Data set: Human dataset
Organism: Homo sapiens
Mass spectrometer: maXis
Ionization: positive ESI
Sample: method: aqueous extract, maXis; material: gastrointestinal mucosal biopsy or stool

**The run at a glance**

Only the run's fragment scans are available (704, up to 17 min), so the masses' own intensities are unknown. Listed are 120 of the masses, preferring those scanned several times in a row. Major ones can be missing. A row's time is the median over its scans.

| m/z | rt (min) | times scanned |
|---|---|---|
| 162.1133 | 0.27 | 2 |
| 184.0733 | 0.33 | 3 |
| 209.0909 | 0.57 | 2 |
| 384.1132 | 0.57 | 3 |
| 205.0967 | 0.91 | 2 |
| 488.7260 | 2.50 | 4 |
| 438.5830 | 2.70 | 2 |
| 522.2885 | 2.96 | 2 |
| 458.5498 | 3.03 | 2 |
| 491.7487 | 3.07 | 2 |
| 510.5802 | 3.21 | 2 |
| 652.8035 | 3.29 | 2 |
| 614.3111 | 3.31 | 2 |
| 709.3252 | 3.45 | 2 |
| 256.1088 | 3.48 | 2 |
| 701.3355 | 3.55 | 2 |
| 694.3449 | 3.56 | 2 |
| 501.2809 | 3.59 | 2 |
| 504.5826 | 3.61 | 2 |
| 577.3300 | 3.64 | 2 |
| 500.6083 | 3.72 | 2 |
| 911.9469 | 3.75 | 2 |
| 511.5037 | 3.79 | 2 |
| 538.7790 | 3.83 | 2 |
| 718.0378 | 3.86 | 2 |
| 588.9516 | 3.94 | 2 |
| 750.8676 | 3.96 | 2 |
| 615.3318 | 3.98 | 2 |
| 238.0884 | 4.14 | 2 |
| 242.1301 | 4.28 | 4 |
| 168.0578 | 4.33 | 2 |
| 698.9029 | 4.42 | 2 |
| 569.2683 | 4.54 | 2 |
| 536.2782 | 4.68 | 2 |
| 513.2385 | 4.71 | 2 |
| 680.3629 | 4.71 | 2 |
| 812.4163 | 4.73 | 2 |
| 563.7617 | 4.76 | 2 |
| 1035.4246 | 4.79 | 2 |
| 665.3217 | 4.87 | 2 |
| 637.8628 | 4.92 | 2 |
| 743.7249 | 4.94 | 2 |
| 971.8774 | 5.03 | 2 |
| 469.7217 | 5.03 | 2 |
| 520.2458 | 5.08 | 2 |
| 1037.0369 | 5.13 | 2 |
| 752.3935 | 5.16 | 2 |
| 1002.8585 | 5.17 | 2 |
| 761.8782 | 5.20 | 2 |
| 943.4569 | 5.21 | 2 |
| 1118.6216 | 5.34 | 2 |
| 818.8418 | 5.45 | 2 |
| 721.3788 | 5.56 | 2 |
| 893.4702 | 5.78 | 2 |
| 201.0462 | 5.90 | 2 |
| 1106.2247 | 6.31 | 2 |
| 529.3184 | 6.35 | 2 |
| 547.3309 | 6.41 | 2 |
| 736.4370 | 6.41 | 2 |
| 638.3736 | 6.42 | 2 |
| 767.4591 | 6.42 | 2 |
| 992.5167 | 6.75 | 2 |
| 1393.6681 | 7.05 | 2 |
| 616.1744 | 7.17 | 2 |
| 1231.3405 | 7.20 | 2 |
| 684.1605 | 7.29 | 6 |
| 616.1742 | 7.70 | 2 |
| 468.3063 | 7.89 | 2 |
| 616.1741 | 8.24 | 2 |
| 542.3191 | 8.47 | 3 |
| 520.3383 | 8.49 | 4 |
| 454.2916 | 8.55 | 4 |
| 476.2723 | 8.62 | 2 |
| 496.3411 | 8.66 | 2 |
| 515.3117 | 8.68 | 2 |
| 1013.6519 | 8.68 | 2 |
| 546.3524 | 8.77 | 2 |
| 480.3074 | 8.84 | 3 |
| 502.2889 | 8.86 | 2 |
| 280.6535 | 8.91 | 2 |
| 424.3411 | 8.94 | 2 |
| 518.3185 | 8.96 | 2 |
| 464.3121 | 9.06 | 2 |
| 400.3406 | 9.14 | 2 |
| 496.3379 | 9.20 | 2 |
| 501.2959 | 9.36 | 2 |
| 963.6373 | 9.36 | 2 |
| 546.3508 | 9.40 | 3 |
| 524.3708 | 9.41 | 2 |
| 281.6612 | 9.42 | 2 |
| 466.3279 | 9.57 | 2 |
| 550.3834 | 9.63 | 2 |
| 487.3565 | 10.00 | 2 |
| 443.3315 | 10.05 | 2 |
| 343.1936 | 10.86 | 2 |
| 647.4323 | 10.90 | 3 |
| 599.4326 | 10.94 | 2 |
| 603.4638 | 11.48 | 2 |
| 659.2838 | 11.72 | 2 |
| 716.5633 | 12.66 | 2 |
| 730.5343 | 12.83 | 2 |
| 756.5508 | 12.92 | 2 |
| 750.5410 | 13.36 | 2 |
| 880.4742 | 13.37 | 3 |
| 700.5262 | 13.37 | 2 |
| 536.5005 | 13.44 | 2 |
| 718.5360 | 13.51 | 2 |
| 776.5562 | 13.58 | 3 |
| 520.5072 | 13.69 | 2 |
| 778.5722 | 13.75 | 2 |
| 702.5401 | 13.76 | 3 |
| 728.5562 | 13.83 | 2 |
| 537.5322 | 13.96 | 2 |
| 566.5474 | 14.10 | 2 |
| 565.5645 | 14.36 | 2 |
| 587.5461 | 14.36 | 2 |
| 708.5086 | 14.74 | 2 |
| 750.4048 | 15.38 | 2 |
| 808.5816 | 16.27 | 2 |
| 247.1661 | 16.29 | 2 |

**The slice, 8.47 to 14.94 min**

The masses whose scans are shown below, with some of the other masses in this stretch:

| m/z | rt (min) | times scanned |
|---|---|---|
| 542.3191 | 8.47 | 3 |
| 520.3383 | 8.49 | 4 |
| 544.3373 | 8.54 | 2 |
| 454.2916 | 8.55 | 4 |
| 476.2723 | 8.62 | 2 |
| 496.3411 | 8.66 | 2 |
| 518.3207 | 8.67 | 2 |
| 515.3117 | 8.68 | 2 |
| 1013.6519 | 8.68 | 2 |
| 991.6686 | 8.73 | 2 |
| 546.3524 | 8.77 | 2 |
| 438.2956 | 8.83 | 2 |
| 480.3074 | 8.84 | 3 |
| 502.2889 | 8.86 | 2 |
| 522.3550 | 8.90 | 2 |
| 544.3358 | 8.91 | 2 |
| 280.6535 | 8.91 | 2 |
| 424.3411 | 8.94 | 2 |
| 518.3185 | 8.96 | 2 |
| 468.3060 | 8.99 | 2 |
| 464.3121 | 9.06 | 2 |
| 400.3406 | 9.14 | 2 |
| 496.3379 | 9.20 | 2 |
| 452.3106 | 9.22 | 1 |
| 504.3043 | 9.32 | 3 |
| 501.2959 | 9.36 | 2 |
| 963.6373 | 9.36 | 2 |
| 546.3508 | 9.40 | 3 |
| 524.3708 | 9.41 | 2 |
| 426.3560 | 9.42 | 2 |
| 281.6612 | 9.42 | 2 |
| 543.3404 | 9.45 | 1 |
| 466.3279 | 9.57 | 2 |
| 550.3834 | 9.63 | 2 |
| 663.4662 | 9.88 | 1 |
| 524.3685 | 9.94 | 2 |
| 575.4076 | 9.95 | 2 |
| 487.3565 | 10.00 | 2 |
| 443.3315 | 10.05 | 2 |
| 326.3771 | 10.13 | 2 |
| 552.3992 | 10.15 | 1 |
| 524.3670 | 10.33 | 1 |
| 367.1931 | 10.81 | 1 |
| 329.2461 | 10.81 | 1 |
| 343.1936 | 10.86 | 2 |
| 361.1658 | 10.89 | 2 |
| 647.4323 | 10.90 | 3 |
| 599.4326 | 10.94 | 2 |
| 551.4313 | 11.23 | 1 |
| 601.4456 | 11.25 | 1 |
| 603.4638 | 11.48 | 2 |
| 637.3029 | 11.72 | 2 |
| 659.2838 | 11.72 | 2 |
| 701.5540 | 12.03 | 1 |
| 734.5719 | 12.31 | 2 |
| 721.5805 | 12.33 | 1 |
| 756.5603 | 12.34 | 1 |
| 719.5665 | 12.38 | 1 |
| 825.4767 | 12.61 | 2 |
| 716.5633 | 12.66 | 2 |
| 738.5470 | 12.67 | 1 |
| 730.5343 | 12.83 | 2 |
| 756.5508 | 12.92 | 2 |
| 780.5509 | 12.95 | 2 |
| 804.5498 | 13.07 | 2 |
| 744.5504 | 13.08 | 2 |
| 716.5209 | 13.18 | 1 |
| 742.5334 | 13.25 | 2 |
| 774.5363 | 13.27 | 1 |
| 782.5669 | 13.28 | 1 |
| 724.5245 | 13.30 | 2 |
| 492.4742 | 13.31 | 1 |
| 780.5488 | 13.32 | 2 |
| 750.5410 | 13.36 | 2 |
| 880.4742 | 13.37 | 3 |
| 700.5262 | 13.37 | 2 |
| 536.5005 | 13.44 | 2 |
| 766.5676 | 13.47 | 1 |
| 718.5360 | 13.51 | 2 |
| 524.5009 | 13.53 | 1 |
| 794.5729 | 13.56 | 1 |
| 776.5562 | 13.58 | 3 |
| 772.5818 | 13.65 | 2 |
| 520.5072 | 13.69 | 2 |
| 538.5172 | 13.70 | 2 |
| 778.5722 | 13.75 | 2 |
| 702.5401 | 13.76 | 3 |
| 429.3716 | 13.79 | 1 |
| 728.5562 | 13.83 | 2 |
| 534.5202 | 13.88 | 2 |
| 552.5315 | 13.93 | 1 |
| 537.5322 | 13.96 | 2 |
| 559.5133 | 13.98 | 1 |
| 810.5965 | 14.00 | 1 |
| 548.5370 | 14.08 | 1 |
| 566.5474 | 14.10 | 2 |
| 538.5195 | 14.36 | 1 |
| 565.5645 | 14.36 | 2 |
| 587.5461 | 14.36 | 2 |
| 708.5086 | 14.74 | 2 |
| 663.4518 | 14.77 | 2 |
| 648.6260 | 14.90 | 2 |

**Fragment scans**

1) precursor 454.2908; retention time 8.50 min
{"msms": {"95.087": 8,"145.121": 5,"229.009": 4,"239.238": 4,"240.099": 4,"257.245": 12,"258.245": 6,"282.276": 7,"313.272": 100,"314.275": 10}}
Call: lysophosphatidylethanolamine; LPE 16:0; C21H44NO7P; [M+H]+. The spectrum gives chain length, not branching or attachment site.
Annotated peaks: 313.272 C19H37O3+; 239.238 C16H31O+; 95.087 C7H11+

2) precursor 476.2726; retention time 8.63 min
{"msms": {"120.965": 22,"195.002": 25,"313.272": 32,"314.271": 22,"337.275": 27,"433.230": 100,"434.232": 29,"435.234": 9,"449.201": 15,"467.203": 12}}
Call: Elutes with scan 1, and together they fit one molecule, C21H44NO7P, as [M+H]+ there and [M+Na]+ here. Probably LPE 16:0, C21H44NO7P, as [M+Na]+. (p = 0.86).
Annotated peaks: 433.230 C19H39NaO7P+ (C2H5N lost); 314.271 C18H36NO3+; 313.272 C19H37O3+; 195.002 C3H9NaO6P+

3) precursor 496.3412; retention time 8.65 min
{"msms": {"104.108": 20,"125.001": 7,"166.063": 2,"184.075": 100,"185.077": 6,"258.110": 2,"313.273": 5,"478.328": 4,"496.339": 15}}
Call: Lipid: LPC 16:0 (C24H50NO7P, [M+H]+).
Annotated peaks: 496.339 C24H51NO7P+ precursor; 478.328 C24H49NO6P+ (H2O lost); 313.273 C19H37O3+; 125.001 C2H6O4P+; 104.108 C5H14NO+

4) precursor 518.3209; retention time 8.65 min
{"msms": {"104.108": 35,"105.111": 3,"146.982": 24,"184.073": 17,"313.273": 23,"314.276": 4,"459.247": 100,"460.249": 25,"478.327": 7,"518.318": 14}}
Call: Appears at about the same time as scan 3, and together they fit one molecule, C24H50NO7P, as [M+H]+ there and [M+Na]+ here. [M+Na]+ of LPC 16:0, C24H50NO7P. (p = 0.95).
Annotated peaks: 459.247 C21H41NaO7P+ (C3H9N lost); 313.273 C19H37O3+; 146.982 C2H5NaO4P+; 104.108 C5H14NO+

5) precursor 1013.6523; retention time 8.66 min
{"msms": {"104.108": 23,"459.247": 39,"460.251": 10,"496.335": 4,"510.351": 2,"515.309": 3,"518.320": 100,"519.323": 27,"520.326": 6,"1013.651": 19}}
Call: Elutes with scan 3, and together they fit one molecule, C24H50NO7P, as [M+H]+ there and [2M+Na]+ here. The ion is then C48H100N2NaO14P2+.
Annotated peaks: 1013.651 C48H100N2NaO14P2+ precursor; 104.108 C5H14NO+

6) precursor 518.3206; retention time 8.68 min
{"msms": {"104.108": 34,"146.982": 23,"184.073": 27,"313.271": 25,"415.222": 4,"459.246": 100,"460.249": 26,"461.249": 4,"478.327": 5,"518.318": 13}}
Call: Comes out with scan 3, and the two masses fit one molecule, C24H50NO7P, as [M+H]+ there and [M+Na]+ here. [M+Na]+ of LPC 16:0, C24H50NO7P. (p = 0.95).
Annotated peaks: 518.318 C24H50NNaO7P+ precursor; 459.246 C21H41NaO7P+ (C3H9N lost); 415.222 C19H37NaO6P+; 146.982 C2H5NaO4P+; 104.108 C5H14NO+

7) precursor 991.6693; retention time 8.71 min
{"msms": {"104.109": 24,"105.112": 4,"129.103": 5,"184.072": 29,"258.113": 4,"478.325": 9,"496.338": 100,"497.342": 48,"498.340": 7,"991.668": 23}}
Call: Comes out with scan 3, and together they fit one molecule, C24H50NO7P, as [M+H]+ there and [2M+H]+ here. That would make the ion C48H101N2O14P2+.
Annotated peaks: 991.668 C48H101N2O14P2+ precursor; 258.113 C15H16NO3+; 184.072 C5H15NO4P+; 129.103 C6H13N2O+

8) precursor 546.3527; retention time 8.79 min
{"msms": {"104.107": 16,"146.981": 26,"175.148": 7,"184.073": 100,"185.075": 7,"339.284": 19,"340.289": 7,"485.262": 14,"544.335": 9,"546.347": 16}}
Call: Likely formula C28H52NO7P ([M+H]+, ion C28H53NO7P+). (p = 0.78). Likely class: Glycerophospholipids.
Annotated peaks: 184.073 C5H15NO4P+; 175.148 C13H19+; 104.107 C5H14NO+

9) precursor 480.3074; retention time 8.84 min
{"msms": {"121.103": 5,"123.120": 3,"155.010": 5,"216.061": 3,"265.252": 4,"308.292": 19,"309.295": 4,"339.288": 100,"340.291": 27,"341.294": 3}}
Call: Level 3: LPE 18:1 | C23H46NO7P | [M+H]+.
Annotated peaks: 339.288 C21H39O3+; 155.010 C3H8O5P+

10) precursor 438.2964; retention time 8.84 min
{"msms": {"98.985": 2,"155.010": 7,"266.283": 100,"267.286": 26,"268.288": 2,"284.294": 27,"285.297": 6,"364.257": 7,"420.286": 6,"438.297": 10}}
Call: Level 3: C21H44NO6P | [M+H]+ | LPE O-16:1 or isomer. The chain is known only by its carbons and double bonds.
Annotated peaks: 438.297 C21H45NO6P+ precursor; 420.286 C21H43NO5P+ (H2O lost); 284.294 C18H38NO+; 266.283 C18H36N+; 155.010 C3H8O5P+; 98.985 H4O4P+

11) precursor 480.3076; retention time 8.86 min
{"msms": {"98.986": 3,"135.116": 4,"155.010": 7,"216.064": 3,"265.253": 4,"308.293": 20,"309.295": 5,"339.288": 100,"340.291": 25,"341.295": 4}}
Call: Lipid: LPE 18:1 (C23H46NO7P, [M+H]+).
Annotated peaks: 339.288 C21H39O3+; 308.293 C20H38NO+; 155.010 C3H8O5P+

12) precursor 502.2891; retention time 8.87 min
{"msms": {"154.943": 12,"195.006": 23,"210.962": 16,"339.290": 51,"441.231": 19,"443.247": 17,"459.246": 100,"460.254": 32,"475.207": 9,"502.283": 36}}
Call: Comes out with scan 9, and the two masses fit one molecule, C23H46NO7P, as [M+H]+ there and [M+Na]+ here. A weak lead: LPE 18:1, C23H46NO7P, [M+Na]+. (p = 0.59).
Annotated peaks: 459.246 C21H41NaO7P+ (C2H5N lost)

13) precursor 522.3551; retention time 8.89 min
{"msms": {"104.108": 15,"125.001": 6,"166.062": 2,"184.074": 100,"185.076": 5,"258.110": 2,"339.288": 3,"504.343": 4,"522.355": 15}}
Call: [M+H]+ of LPC 18:1, C26H52NO7P (rule-based lipid annotation). The chain is known only by its carbons and double bonds.
Annotated peaks: 522.355 C26H53NO7P+ precursor; 504.343 C26H51NO6P+ (H2O lost); 184.074 C5H15NO4P+; 125.001 C2H6O4P+; 104.108 C5H14NO+

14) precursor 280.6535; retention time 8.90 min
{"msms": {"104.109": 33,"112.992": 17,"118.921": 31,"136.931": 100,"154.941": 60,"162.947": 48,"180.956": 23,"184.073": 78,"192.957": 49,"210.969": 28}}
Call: Likely inorganic or metal-containing ion. (p = 0.80)

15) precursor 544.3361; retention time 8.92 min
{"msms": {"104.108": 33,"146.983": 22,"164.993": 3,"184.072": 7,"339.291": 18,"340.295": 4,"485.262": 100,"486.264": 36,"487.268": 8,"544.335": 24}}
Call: Elutes with scan 13, and the two masses fit one molecule, C26H52NO7P, as [M+H]+ there and [M+Na]+ here. That would make the ion C26H52NNaO7P+.
Annotated peaks: 544.335 C26H52NNaO7P+ precursor; 485.262 C23H43NaO7P+ (C3H9N lost); 339.291 C21H39O3+; 146.983 C2H5NaO4P+; 104.108 C5H14NO+

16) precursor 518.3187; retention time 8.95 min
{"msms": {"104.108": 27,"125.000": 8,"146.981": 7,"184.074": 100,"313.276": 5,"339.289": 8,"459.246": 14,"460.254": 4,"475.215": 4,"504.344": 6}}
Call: Ion formula C24H50NNaO7P+; adduct and structure open. (p = 1.00).
Annotated peaks: 459.246 C21H41NaO7P+ (C3H9N lost); 146.981 C2H5NaO4P+; 104.108 C5H14NO+

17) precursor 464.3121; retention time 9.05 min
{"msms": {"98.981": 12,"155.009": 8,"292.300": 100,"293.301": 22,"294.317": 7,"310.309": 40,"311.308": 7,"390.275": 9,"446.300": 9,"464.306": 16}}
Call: Likely formula C23H46NO6P ([M+H]+, ion C23H47NO6P+). (p = 0.91).
Annotated peaks: 446.300 C23H45NO5P+ (H2O lost); 390.275 C20H41NO4P+ (C3H6O2 lost); 310.309 C20H40NO+; 294.317 C20H40N+; 292.300 C20H38N+; 155.009 C3H8O5P+
Structure candidates for C23H46NO6P [M+H]+, most likely first: CCCCCC=CCC=CCCCCCCCCNCCOP(=O)(O)OCC(O)CO (in silico): 14%; none of these: 86%

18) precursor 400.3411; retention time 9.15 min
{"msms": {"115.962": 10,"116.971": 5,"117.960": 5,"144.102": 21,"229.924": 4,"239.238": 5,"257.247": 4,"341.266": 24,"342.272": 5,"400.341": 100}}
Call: Ion formula C23H46NO4+; adduct and structure open.

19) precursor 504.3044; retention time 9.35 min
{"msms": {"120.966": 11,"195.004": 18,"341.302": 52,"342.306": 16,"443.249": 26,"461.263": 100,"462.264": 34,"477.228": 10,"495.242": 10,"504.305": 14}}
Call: Ion formula C23H48NNaO7P+; adduct and structure open. A better scan would help confirm this.

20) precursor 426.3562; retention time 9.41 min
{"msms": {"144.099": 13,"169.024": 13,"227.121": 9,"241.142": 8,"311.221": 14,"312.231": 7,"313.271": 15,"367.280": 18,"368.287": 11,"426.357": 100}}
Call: Ion formula C25H48NO4+; adduct and structure open. A better scan would help confirm this.

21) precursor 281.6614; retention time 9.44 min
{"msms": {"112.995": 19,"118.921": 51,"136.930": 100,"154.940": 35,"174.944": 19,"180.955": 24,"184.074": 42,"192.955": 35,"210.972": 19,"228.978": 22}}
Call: Likely inorganic or metal-containing ion. (p = 0.80)

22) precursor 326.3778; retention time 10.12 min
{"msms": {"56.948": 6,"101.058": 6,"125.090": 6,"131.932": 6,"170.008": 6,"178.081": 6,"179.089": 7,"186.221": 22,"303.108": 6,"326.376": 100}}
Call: Best ion formula, uncertain: C22H48N+.

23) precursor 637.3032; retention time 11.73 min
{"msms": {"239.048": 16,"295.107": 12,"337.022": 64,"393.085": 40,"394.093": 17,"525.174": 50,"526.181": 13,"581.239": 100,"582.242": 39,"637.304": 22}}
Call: No confident match or formula.

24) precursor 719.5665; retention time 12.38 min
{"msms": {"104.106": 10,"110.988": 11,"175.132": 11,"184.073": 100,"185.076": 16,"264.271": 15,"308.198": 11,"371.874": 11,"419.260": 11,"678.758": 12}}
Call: Best ion formula, uncertain: C39H80N2O7P+. (p = 0.66).
Annotated peaks: 308.198 C14H31NO4P+; 264.271 C18H34N+; 184.073 C5H15NO4P+; 175.132 C9H19O3+; 104.106 C5H14NO+

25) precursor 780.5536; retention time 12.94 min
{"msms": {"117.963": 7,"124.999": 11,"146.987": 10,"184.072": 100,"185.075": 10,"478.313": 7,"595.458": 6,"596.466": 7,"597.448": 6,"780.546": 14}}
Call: Probably PC 36:5, C44H78NO8P, as [M+H]+. (p = 0.84).
Annotated peaks: 780.546 C44H79NO8P+ precursor; 478.313 C27H45NO4P+; 184.072 C5H15NO4P+; 124.999 C2H6O4P+

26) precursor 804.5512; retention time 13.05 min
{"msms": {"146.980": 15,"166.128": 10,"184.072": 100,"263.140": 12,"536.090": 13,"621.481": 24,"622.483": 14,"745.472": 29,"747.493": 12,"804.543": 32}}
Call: Best ion formula, uncertain: C46H79NO8P+. (p = 0.76). Likely class: Glycerophospholipids.
Annotated peaks: 747.493 C43H72O8P+ (C3H7N lost); 263.140 C12H24O4P+

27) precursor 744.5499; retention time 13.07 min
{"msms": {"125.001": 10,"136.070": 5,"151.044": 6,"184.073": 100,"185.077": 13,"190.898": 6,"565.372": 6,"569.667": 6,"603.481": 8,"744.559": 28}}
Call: Ion formula C41H79NO8P+; adduct and structure open. (p = 0.98). Likely class: Glycerophospholipids.
Annotated peaks: 744.559 C41H79NO8P+ precursor; 184.073 C5H15NO4P+; 125.001 C2H6O4P+

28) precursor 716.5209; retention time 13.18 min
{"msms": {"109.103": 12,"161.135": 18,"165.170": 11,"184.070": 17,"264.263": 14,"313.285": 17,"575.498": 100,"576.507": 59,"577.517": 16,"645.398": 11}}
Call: Ion formula C39H75NO8P+; adduct and structure open. (p = 0.99). Likely class: Glycerophospholipids.
Annotated peaks: 577.517 C37H69O4+

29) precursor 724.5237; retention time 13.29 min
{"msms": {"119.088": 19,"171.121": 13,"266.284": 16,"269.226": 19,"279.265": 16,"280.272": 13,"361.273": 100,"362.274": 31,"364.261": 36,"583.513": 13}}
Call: Ion formula C41H75NO7P+; adduct and structure open. (p = 0.98). Likely class: Glycerophospholipids.
Annotated peaks: 583.513 C39H67O3+; 361.273 C23H37O3+; 269.226 C20H29+; 266.284 C18H36N+

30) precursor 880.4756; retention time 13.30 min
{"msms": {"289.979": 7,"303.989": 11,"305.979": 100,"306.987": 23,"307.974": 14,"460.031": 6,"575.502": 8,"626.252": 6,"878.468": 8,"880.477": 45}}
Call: No confident match or formula.

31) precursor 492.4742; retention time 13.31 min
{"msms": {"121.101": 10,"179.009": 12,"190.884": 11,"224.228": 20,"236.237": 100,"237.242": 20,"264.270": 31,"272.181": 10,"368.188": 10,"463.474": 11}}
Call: Level 3: Cer 32:1;O2 | C32H63NO3 | [M+H-H2O]+.
Annotated peaks: 264.270 C18H34N+; 236.237 C16H30N+; 121.101 C9H13+

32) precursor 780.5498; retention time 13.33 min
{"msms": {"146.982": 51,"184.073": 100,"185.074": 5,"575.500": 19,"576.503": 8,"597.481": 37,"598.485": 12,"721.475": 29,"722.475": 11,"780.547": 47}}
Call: Best ion formula, uncertain: C42H80NNaO8P+. (p = 0.62). Likely class: Glycerophospholipids.
Annotated peaks: 780.547 C42H80NNaO8P+ precursor; 722.475 C38H70NNaO8P+ (C4H10 lost); 721.475 C39H71NaO8P+ (C3H9N lost); 146.982 C2H5NaO4P+

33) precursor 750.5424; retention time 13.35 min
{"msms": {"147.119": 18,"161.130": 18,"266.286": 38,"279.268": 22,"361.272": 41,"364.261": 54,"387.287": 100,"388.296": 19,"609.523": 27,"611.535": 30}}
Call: Likely formula C43H76NO7P ([M+H]+, ion C43H77NO7P+). (p = 0.98). Likely class: Glycerophospholipids.
Annotated peaks: 388.296 C21H43NO3P+; 387.287 C25H39O3+; 361.272 C23H37O3+; 279.268 C19H35O+; 266.286 C18H36N+

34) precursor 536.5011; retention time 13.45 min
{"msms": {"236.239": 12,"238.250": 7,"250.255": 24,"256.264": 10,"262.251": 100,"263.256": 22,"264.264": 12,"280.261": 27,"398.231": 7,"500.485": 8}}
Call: Best ion formula, uncertain: C34H66NO3+.

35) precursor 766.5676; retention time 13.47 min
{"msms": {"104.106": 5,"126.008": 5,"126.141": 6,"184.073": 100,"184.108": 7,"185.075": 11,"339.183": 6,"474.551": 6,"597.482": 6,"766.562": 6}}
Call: Best ion formula, uncertain: C44H81NO7P+. (p = 0.65).
Annotated peaks: 597.482 C32H70O7P+; 184.073 C5H15NO4P+; 104.106 C5H14NO+

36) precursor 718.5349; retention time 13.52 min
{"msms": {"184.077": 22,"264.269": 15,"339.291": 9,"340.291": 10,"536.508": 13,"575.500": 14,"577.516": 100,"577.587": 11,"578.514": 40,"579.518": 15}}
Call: Ion formula C39H77NO8P+; adduct and structure open. (p = 0.98). Likely class: Glycerophospholipids.
Annotated peaks: 578.514 C36H68NO4+; 577.516 C37H69O4+; 536.508 C34H66NO3+; 339.291 C21H39O3+; 264.269 C18H34N+; 184.077 C12H10NO+

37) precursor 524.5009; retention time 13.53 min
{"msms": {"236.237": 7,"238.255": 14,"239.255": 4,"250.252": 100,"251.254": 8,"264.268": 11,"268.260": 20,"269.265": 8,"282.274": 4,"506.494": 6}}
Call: Likely formula C33H65NO3 ([M+H]+, ion C33H66NO3+). (p = 0.96).
Annotated peaks: 506.494 C33H64NO2+ (H2O lost); 264.268 C18H34N+; 250.252 C17H32N+; 238.255 C16H32N+; 236.237 C16H30N+

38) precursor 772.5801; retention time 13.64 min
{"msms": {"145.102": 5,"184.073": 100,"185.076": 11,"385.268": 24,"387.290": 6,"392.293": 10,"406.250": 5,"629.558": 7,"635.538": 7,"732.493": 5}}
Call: Ion formula C43H83NO8P+; adduct and structure open. (p = 0.97). Likely class: Glycerophospholipids.
Annotated peaks: 635.538 C36H76O6P+; 406.250 C23H37NO3P+; 387.290 C25H39O3+; 184.073 C5H15NO4P+; 145.102 C11H13+

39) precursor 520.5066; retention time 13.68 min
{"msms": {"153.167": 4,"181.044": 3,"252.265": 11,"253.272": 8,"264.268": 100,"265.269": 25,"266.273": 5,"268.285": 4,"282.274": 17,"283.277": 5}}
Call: [M+H-H2O]+ of Cer 18:1;O2/16:0, C34H67NO3 (rule-based lipid annotation). Double-bond positions are not determined.
Annotated peaks: 264.268 C18H34N+

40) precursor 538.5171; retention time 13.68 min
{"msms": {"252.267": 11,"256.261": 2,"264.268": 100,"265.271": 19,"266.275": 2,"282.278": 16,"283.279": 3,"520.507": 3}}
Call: Elutes with scan 39, and together they fit one molecule, C34H67NO3, as [M+H-H2O]+ there and [M+H]+ here. Fragments are those of a ceramide. Mass fits Cer 18:1;O2/16:0, C34H67NO3, as [M+H]+. Double-bond positions are not determined.
Annotated peaks: 282.278 C18H36NO+; 264.268 C18H34N+; 252.267 C17H34N+

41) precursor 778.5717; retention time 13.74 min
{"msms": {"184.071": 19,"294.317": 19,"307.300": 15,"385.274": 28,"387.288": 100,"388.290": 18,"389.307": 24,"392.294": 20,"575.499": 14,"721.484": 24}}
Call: Ion formula C45H81NO7P+; adduct and structure open. (p = 0.94). Likely class: Glycerophospholipids.
Annotated peaks: 389.307 C25H41O3+; 387.288 C25H39O3+; 307.300 C21H39O+; 294.317 C20H40N+

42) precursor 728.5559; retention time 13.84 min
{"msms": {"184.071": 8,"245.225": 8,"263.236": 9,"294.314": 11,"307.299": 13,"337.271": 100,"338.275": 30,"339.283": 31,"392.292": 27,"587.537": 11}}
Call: Ion formula C41H79NO7P+; adduct and structure open. (p = 1.00). Likely class: Glycerophospholipids.
Annotated peaks: 587.537 C39H71O3+; 337.271 C21H37O3+; 307.299 C21H39O+; 294.314 C20H40N+; 263.236 C18H31O+; 245.225 C18H29+

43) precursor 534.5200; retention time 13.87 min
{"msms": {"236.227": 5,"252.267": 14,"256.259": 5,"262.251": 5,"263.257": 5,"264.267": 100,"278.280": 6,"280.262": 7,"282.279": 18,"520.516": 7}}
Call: [M+H-H2O]+ of Cer 18:1;O2/17:0, C35H69NO3 (rule-based lipid annotation).
Annotated peaks: 282.279 C18H36NO+; 280.262 C18H34NO+; 264.267 C18H34N+; 262.251 C18H32N+

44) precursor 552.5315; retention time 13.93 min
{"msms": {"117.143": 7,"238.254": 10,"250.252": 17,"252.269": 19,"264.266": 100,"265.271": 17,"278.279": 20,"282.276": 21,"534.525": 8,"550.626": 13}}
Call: Appears at about the same time as scan 43, and together they fit one molecule, C35H69NO3, as [M+H-H2O]+ there and [M+H]+ here. That would make the ion C35H70NO3+.

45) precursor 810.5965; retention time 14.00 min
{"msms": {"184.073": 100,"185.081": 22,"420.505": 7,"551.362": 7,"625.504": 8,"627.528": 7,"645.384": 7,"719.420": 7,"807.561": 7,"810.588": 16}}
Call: Lipid: PC 38:4 (C46H84NO8P, [M+H]+).
Annotated peaks: 185.081 C9H13O4+; 184.073 C5H15NO4P+

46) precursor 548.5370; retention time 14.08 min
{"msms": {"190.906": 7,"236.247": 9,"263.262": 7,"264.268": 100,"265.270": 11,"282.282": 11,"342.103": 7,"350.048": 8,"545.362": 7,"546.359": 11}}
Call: Level 3: Cer 18:1;O2/18:0 | C36H71NO3 | [M+H-H2O]+.
Annotated peaks: 282.282 C18H36NO+; 264.268 C18H34N+

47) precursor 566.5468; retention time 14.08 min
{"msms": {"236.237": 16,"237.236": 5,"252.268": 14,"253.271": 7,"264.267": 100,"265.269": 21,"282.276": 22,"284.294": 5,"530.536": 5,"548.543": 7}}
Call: Appears at about the same time as scan 46, and the two masses fit one molecule, C36H71NO3, as [M+H-H2O]+ there and [M+H]+ here. Cer 18:1;O2/18:0, C36H71NO3, [M+H]+; ceramide by its class-specific fragments. Double-bond positions are not determined.
Annotated peaks: 548.543 C36H70NO2+ (H2O lost); 284.294 C18H38NO+; 264.267 C18H34N+; 252.268 C17H34N+; 236.237 C16H30N+

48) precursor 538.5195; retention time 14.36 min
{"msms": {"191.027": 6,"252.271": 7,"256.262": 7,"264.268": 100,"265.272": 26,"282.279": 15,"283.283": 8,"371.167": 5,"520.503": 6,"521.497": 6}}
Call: [M+H]+ of Cer 18:1;O2/16:0, C34H67NO3 (rule-based lipid annotation).
Annotated peaks: 521.497 C34H65O3+ (NH3 lost); 282.279 C18H36NO+; 264.268 C18H34N+; 256.262 C16H34NO+

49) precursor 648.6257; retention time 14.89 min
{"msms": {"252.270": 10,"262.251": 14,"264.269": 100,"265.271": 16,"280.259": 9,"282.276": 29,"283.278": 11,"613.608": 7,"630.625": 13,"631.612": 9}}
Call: ceramide; Cer 18:1;O2/24:1; C42H81NO3; [M+H]+. Double-bond positions are not determined.
Annotated peaks: 264.269 C18H34N+; 262.251 C18H32N+; 252.270 C17H34N+

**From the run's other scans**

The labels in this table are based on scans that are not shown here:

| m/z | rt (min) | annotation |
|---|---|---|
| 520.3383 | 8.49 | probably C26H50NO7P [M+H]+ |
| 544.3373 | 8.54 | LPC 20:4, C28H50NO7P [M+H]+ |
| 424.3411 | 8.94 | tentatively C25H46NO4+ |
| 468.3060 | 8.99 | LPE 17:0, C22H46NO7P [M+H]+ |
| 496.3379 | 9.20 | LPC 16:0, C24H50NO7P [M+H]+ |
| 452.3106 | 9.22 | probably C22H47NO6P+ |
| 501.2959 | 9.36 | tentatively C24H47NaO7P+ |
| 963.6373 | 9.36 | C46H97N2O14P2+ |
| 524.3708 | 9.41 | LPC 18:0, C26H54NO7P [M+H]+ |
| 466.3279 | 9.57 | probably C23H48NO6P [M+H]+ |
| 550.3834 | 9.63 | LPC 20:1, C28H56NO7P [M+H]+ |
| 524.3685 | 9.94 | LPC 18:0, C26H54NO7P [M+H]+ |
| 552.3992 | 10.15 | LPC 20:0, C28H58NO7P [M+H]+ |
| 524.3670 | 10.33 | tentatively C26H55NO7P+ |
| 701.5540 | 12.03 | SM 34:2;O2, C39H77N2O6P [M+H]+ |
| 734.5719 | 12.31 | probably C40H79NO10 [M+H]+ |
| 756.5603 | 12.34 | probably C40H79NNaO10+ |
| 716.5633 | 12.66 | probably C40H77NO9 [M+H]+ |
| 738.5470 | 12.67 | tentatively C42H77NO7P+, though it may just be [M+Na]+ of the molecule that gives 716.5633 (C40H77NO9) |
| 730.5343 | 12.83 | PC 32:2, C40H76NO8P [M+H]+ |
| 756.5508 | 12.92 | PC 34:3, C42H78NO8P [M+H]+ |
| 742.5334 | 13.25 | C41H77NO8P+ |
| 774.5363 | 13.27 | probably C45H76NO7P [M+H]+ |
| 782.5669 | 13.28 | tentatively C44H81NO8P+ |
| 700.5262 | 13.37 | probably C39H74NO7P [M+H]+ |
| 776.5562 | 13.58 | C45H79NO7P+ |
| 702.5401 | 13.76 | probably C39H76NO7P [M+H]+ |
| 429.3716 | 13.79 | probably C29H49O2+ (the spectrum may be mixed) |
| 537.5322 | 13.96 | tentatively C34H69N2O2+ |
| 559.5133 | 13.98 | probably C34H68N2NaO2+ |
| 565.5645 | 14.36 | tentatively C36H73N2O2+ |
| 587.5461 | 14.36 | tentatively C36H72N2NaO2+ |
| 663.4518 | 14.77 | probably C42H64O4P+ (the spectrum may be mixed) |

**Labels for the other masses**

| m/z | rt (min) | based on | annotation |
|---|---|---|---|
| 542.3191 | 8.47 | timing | probably [M+Na]+ of the molecule that gives 520.3383 (C26H50NO7P) |
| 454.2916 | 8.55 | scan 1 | LPE 16:0, C21H44NO7P [M+H]+ |
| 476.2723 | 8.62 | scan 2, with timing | probably [M+Na]+ of the molecule that gives 454.2916 (LPE 16:0) |
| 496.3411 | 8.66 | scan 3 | LPC 16:0, C24H50NO7P [M+H]+ |
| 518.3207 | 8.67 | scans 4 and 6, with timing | probably [M+Na]+ of the molecule that gives 496.3411 (LPC 16:0) |
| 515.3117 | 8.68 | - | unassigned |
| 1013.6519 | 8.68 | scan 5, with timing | probably [2M+Na]+ of the molecule that gives 496.3411 (LPC 16:0) |
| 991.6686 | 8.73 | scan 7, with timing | probably [2M+H]+ of the molecule that gives 496.3411 (LPC 16:0) |
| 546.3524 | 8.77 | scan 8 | probably C28H52NO7P [M+H]+ |
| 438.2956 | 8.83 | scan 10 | tentatively LPE O-16:1 or an isomer, C21H44NO6P [M+H]+ |
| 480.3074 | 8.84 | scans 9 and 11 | LPE 18:1, C23H46NO7P [M+H]+ |
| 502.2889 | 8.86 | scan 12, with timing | probably [M+Na]+ of the molecule that gives 480.3074 (LPE 18:1) |
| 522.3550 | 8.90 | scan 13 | LPC 18:1, C26H52NO7P [M+H]+ |
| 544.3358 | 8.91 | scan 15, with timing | probably [M+Na]+ of the molecule that gives 522.3550 (LPC 18:1) |
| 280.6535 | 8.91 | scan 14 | probably an inorganic or metal-containing ion |
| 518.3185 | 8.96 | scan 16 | C24H50NNaO7P+ |
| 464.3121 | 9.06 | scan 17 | probably C23H46NO6P [M+H]+ |
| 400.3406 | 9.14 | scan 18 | probably C23H46NO4+ |
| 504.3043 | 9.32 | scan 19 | probably C23H48NNaO7P+ |
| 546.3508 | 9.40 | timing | probably [M+Na]+ of the molecule that gives 524.3708 (LPC 18:0) |
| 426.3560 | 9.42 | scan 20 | probably C25H48NO4+ |
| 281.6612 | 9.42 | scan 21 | probably an inorganic or metal-containing ion |
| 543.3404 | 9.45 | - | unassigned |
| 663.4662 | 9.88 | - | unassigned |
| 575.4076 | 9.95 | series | probably a PEG-type polymer or detergent, one of a series 44.026 Da apart in neutral mass |
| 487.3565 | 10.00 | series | probably a PEG-type polymer or detergent, one of a series 44.026 Da apart in neutral mass |
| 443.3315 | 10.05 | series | probably a PEG-type polymer or detergent, one of a series 44.026 Da apart in neutral mass |
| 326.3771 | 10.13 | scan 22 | tentatively C22H48N+ |
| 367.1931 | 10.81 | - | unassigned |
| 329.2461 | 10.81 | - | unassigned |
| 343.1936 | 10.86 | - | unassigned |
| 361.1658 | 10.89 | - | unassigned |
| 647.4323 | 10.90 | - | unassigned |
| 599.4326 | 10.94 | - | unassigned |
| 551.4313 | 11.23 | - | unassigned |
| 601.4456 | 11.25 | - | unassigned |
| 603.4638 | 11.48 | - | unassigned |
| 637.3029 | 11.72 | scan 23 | unassigned |
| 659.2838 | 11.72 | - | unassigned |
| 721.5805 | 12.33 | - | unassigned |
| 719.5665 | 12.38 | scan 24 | tentatively C39H80N2O7P+ |
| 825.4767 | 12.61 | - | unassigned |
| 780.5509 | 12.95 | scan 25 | likely PC 36:5, C44H78NO8P [M+H]+ |
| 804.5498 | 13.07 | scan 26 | tentatively C46H79NO8P+ |
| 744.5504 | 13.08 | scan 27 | C41H79NO8P+ |
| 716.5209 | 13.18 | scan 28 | C39H75NO8P+ |
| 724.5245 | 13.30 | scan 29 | C41H75NO7P+ |
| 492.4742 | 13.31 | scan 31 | Cer 32:1;O2, C32H63NO3 [M+H-H2O]+ |
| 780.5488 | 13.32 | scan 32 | tentatively C42H80NNaO8P+ |
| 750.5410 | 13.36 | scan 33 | probably C43H76NO7P [M+H]+ |
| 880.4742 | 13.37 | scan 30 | unassigned |
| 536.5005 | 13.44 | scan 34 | tentatively C34H66NO3+ |
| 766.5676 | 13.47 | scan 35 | tentatively C44H81NO7P+ |
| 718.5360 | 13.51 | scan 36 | C39H77NO8P+ |
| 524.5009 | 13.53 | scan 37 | probably C33H65NO3 [M+H]+ |
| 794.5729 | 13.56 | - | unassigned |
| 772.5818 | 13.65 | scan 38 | C43H83NO8P+ |
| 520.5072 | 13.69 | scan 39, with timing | probably [M+H-H2O]+ of the molecule that gives 538.5172 (Cer 18:1;O2/16:0) |
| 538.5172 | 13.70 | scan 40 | Cer 18:1;O2/16:0, C34H67NO3 [M+H]+ |
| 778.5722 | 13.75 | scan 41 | C45H81NO7P+ |
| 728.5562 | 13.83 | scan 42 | C41H79NO7P+ |
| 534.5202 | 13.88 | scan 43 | Cer 18:1;O2/17:0, C35H69NO3 [M+H-H2O]+ |
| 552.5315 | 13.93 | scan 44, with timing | probably [M+H]+ of the molecule that gives 534.5202 (Cer 18:1;O2/17:0) |
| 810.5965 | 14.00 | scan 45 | PC 38:4, C46H84NO8P [M+H]+ |
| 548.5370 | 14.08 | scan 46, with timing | probably [M+H-H2O]+ of the molecule that gives 566.5474 (Cer 18:1;O2/18:0) |
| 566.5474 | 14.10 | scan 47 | Cer 18:1;O2/18:0, C36H71NO3 [M+H]+ |
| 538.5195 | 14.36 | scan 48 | Cer 18:1;O2/16:0, C34H67NO3 [M+H]+ |
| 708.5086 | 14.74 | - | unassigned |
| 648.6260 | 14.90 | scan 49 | Cer 18:1;O2/24:1, C42H81NO3 [M+H]+ |

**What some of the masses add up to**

- At 8.49 min, 2 masses probably come from one molecule, C26H50NO7P: 520.3383 [M+H]+ and 542.3191 [M+Na]+.
- At 8.55 min, 2 masses probably come from one molecule, LPE 16:0 (C21H44NO7P): 454.2916 [M+H]+ and 476.2723 [M+Na]+.
- At 8.66 min, 4 masses probably come from one molecule, LPC 16:0 (C24H50NO7P): 496.3411 [M+H]+, 518.3207 [M+Na]+, 991.6686 [2M+H]+ and 1013.6519 [2M+Na]+.
- At 8.84 min, 2 masses probably come from one molecule, LPE 18:1 (C23H46NO7P): 480.3074 [M+H]+ and 502.2889 [M+Na]+.
- At 8.90 min, 2 masses probably come from one molecule, LPC 18:1 (C26H52NO7P): 522.3550 [M+H]+ and 544.3358 [M+Na]+.
- At 9.41 min, 2 masses probably come from one molecule, LPC 18:0 (C26H54NO7P): 524.3708 [M+H]+ and 546.3508 [M+Na]+.
- At 13.70 min, 2 masses probably come from one molecule, Cer 18:1;O2/16:0 (C34H67NO3): 538.5172 [M+H]+ and 520.5072 [M+H-H2O]+.
- At 13.88 min, 2 masses probably come from one molecule, Cer 18:1;O2/17:0 (C35H69NO3): 534.5202 [M+H-H2O]+ and 552.5315 [M+H]+.
- At 14.10 min, 2 masses probably come from one molecule, Cer 18:1;O2/18:0 (C36H71NO3): 566.5474 [M+H]+ and 548.5370 [M+H-H2O]+.